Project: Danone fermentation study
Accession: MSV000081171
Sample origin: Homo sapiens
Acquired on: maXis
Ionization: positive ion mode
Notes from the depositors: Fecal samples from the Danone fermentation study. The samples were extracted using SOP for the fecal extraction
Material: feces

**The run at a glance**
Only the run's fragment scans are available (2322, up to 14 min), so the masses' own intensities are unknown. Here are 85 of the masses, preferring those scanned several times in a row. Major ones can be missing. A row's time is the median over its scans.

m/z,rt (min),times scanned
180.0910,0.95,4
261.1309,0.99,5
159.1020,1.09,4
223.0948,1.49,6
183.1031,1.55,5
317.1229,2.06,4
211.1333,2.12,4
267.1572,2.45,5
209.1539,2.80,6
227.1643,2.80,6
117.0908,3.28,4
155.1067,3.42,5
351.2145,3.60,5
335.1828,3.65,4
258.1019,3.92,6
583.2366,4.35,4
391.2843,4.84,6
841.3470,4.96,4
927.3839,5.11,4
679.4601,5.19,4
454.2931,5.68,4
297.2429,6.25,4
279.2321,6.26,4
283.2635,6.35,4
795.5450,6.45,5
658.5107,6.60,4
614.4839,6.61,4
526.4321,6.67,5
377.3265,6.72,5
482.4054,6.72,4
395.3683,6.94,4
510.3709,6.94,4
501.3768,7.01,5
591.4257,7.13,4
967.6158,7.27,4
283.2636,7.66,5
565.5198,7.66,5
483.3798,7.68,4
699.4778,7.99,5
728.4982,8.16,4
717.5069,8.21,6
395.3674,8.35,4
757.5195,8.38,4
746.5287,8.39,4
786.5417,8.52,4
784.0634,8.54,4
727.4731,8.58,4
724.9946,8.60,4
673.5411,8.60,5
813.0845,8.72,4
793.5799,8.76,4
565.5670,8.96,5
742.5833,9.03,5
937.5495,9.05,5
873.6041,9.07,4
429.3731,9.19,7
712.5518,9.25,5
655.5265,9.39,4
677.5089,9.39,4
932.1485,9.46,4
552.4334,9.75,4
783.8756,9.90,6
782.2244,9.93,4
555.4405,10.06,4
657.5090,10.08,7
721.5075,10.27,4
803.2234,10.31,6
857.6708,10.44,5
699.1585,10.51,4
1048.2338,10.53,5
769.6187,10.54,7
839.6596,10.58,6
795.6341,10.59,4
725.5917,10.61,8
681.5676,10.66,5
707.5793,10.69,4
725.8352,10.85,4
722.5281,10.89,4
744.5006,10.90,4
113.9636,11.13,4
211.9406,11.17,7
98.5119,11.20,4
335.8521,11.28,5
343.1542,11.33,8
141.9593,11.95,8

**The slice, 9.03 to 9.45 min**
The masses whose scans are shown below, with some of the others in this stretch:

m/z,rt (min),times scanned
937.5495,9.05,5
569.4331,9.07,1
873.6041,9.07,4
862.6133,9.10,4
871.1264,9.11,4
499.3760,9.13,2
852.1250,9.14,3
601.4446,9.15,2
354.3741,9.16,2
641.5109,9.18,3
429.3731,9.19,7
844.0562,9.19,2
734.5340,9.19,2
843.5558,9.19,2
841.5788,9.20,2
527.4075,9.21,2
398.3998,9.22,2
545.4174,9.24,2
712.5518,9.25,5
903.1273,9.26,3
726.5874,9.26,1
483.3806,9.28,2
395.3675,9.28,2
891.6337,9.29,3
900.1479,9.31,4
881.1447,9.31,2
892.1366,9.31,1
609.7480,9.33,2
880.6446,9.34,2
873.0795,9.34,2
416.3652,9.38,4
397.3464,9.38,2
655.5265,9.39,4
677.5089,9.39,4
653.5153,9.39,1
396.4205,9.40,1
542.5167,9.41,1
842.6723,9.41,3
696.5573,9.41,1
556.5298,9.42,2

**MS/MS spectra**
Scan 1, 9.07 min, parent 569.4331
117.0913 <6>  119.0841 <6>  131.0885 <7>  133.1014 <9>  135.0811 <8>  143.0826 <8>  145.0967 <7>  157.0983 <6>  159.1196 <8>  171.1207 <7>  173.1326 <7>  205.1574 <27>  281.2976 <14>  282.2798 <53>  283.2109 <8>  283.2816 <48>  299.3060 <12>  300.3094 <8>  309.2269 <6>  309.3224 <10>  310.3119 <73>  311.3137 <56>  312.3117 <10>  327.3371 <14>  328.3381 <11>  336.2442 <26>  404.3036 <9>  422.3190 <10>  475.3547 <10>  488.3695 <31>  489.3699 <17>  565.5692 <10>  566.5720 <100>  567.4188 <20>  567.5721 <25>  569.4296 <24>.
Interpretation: Small ions: 173.1326 C13H17+, 145.0967 C6H13N2O2+, 135.0811 C9H11O+, 133.1014 C10H13+, 117.0913 C6H13O2+.

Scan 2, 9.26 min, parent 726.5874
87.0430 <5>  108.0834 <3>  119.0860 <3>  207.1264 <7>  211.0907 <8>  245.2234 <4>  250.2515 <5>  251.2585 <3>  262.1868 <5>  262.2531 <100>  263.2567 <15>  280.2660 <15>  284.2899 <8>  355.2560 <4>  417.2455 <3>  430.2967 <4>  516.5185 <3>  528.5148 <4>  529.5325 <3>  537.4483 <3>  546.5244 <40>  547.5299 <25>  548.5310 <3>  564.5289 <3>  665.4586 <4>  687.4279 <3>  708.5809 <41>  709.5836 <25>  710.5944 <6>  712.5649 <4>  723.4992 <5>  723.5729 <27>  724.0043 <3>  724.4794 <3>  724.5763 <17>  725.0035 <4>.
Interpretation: Tentatively the lipid HexCer 36:2;O2 (C42H79NO8, [M+H]+). Confidence 0.63.
Peaks:
  m/z 87.0430 C4H7O2+
  m/z 250.2515 C17H32N+
  m/z 262.2531 C18H32N+
  m/z 528.5148 C36H66NO+
  m/z 546.5244 C36H68NO2+
  m/z 709.5836 C42H79NO7+•

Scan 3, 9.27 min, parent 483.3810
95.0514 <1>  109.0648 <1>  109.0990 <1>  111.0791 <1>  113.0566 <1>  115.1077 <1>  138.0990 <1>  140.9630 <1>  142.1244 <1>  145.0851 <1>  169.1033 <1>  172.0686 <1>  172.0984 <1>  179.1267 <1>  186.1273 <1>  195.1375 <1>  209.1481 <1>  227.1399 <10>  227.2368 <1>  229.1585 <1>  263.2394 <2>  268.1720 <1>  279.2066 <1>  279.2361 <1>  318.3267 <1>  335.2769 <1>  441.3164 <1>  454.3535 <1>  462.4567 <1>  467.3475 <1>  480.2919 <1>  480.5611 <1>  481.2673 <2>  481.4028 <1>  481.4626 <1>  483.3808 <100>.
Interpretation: Tentative composition C32H51O3+. A better scan would help confirm this.

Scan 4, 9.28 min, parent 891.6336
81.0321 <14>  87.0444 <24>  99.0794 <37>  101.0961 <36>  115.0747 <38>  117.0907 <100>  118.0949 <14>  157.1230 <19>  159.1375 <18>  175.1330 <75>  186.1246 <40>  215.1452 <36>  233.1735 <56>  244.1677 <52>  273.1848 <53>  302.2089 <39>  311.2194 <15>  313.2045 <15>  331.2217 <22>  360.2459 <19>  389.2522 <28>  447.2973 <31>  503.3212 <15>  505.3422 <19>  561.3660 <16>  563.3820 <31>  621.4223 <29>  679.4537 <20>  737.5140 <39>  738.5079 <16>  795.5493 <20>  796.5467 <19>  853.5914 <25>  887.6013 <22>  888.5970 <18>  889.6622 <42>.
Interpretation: Small ions: 101.0961 C6H13O+, 87.0444 C4H7O2+.

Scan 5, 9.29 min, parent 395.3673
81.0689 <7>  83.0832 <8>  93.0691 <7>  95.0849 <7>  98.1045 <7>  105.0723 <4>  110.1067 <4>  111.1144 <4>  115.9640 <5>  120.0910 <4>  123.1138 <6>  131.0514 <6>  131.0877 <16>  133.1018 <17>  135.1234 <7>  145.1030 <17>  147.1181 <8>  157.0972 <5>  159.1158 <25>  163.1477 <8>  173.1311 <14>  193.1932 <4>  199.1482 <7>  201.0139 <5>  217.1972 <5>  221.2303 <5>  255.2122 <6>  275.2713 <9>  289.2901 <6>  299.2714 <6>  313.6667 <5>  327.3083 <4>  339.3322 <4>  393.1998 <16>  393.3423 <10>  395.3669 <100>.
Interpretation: Tentative composition C29H47+.

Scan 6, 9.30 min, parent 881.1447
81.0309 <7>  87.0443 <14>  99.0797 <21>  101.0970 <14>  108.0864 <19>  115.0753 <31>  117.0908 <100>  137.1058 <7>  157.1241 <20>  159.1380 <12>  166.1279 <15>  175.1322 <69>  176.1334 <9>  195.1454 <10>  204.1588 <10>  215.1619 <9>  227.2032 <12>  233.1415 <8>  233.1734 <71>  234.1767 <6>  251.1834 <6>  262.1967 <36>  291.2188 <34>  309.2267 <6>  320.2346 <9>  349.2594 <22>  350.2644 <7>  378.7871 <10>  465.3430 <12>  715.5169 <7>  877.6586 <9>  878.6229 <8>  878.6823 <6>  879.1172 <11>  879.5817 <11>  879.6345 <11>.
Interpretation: Small ions: 159.1380 C9H19O2+, 115.0753 C6H11O2+, 87.0443 C4H7O2+.

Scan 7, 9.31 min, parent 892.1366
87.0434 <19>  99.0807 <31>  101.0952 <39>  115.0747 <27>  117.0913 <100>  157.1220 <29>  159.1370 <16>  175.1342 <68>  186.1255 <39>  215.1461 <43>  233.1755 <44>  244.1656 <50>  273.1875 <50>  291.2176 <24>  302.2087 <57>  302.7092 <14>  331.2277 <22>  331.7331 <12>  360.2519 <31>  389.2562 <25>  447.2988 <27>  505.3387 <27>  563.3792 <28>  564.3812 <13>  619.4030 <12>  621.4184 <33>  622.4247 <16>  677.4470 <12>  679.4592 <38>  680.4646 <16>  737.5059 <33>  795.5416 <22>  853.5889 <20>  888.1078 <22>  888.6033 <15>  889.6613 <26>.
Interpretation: Small ions: 117.0913 C6H13O2+, 99.0807 C6H11O+, 87.0434 C4H7O2+.

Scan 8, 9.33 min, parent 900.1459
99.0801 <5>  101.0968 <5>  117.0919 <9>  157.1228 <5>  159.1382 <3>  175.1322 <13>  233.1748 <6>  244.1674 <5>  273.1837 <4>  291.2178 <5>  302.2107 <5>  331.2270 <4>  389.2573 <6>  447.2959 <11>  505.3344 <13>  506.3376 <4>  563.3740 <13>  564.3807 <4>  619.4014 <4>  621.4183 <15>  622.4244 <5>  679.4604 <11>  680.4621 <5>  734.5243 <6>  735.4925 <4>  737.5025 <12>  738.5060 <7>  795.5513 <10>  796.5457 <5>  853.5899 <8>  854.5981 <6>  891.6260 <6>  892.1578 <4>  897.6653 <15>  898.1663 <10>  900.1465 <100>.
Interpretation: Small ions: 159.1382 C9H19O2+, 157.1228 C9H17O2+, 101.0968 C6H13O+.

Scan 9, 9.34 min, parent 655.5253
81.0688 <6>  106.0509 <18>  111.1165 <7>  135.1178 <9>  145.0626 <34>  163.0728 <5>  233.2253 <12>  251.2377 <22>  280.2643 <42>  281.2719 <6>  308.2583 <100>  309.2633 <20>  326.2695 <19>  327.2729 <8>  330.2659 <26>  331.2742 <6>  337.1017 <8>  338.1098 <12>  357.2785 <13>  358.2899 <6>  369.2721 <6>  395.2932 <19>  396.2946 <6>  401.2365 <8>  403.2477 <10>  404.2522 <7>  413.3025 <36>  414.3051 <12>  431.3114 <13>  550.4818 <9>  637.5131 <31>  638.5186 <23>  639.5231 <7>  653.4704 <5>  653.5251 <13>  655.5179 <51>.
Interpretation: Neutral losses: H2O to 637.5131. Small ions: 111.1165 C8H15+.

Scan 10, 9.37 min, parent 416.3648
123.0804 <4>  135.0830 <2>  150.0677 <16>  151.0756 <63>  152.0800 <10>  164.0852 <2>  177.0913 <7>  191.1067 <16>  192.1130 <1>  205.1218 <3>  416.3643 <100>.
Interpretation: Formula candidates: C24H51NO2P+, score 0.12. Small ions: 123.0804 C8H11O+.

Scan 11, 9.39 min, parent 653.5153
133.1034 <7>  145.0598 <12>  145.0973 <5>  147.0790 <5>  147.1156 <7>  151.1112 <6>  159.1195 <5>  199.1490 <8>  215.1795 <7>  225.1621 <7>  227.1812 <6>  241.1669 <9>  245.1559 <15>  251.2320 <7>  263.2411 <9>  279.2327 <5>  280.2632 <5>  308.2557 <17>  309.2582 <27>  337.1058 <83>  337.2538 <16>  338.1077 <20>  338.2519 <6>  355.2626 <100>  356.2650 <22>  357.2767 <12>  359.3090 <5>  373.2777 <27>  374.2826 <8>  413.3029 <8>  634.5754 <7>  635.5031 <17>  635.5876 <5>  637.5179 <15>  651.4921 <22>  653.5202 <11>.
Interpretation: Likely formula C42H68O5 ([M+H]+, ion C42H69O5+).

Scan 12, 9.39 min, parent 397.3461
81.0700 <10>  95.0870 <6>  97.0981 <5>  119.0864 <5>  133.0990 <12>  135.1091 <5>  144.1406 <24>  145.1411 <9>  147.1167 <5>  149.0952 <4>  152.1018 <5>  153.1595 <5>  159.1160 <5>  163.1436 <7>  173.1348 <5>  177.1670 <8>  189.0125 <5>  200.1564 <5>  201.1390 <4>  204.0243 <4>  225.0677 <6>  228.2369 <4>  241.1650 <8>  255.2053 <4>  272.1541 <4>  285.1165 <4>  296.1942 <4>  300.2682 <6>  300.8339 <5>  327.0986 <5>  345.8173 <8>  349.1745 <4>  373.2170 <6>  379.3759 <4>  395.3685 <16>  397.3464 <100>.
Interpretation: Tentative composition C28H45O+. A better scan would help confirm this.

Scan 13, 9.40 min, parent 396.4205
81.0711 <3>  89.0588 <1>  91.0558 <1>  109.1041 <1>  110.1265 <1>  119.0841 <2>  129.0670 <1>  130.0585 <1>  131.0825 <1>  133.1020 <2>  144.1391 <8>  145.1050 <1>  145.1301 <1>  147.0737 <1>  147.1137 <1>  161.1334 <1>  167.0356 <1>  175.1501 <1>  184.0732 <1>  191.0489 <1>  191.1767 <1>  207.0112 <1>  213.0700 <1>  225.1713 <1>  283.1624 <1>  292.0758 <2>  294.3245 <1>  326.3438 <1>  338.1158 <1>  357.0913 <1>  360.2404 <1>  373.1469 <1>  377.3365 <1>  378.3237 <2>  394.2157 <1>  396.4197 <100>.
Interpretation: Tentative composition C26H54NO+. A better scan would help confirm this.

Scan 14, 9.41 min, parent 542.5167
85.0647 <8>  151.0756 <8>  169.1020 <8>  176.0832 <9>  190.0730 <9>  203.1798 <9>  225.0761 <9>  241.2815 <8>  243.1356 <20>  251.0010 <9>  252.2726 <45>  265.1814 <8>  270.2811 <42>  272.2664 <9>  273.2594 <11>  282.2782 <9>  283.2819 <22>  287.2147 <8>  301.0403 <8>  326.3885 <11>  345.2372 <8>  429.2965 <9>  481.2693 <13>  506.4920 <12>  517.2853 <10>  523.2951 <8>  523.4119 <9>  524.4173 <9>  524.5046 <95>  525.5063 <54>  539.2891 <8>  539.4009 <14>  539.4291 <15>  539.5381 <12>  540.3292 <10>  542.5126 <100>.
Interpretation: Tentative composition C33H68NO4+.

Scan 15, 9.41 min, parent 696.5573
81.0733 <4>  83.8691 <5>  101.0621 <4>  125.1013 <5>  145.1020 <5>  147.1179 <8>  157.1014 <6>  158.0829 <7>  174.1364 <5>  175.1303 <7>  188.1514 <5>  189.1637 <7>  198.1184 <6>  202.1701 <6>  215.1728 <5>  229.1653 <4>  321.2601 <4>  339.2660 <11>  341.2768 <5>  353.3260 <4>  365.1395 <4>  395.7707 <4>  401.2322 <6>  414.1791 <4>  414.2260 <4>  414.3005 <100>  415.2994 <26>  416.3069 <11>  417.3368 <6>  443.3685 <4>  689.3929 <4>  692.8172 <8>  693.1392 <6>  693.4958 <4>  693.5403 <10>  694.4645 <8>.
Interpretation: Tentative composition C44H74NO5+. Confidence 0.83.
Peaks:
  m/z 157.1014 C12H13+
  m/z 189.1637 C14H21+
  m/z 339.2660 C24H35O+
  m/z 401.2322 C24H33O5+
  m/z 414.2260 C24H32NO5+
  m/z 414.3005 C26H40NO3+
  m/z 417.3368 C27H45O3+

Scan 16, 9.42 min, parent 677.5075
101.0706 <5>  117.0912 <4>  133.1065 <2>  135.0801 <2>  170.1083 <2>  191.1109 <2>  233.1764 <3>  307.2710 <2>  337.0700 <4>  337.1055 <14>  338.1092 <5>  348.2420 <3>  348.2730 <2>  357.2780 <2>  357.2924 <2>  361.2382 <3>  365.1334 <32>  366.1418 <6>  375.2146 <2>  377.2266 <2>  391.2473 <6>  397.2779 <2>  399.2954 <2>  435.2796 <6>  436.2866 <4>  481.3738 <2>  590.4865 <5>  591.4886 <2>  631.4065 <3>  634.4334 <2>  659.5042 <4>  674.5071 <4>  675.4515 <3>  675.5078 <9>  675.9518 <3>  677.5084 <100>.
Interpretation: Tentative composition C37H70N2NaO7+. A better scan would help confirm this.

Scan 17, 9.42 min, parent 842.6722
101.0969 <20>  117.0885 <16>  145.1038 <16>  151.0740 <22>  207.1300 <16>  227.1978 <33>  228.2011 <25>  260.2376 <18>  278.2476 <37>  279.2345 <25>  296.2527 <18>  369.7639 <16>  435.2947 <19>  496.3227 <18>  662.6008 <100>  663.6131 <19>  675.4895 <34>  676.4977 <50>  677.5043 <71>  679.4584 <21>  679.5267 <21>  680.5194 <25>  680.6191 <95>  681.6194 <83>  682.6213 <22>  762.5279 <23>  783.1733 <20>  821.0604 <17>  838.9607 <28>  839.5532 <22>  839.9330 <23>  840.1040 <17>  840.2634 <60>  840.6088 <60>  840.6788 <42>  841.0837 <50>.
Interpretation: Likely the lipid HexCer 42:2;O4 (C48H91NO10, [M+H]+).

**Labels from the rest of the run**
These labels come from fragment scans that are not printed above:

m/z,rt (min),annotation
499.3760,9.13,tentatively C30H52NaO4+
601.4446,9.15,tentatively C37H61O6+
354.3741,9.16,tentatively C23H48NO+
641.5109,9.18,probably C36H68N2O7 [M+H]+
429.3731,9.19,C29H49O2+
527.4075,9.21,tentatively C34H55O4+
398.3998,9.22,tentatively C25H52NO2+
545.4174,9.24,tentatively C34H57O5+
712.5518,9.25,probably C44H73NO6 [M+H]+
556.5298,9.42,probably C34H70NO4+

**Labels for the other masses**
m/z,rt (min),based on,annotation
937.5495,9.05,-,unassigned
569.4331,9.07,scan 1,unassigned
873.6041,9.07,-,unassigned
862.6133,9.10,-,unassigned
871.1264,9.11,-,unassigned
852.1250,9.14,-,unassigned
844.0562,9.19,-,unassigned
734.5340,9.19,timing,probably [M+Na]+ of the molecule that gives 712.5518 (C44H73NO6)
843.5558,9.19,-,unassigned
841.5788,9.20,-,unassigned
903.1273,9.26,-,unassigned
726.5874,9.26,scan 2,"tentatively HexCer 36:2;O2, C42H79NO8 [M+H]+"
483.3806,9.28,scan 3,tentatively C32H51O3+
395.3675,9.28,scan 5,tentatively C29H47+
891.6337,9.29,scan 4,unassigned
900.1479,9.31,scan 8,unassigned
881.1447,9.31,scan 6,unassigned
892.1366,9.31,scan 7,unassigned
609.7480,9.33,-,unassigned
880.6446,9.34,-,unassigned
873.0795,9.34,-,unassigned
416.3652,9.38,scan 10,unassigned
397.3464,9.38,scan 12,tentatively C28H45O+
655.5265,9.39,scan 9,unassigned
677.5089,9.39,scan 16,tentatively C37H70N2NaO7+
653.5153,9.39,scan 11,probably C42H68O5 [M+H]+
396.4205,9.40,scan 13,tentatively C26H54NO+
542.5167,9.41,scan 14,tentatively C33H68NO4+
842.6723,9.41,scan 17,"likely HexCer 42:2;O4, C48H91NO10 [M+H]+"
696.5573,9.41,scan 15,tentatively C44H74NO5+

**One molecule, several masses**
- At 9.25 min, 2 masses probably come from one molecule, C44H73NO6: 712.5518 [M+H]+ and 734.5340 [M+Na]+.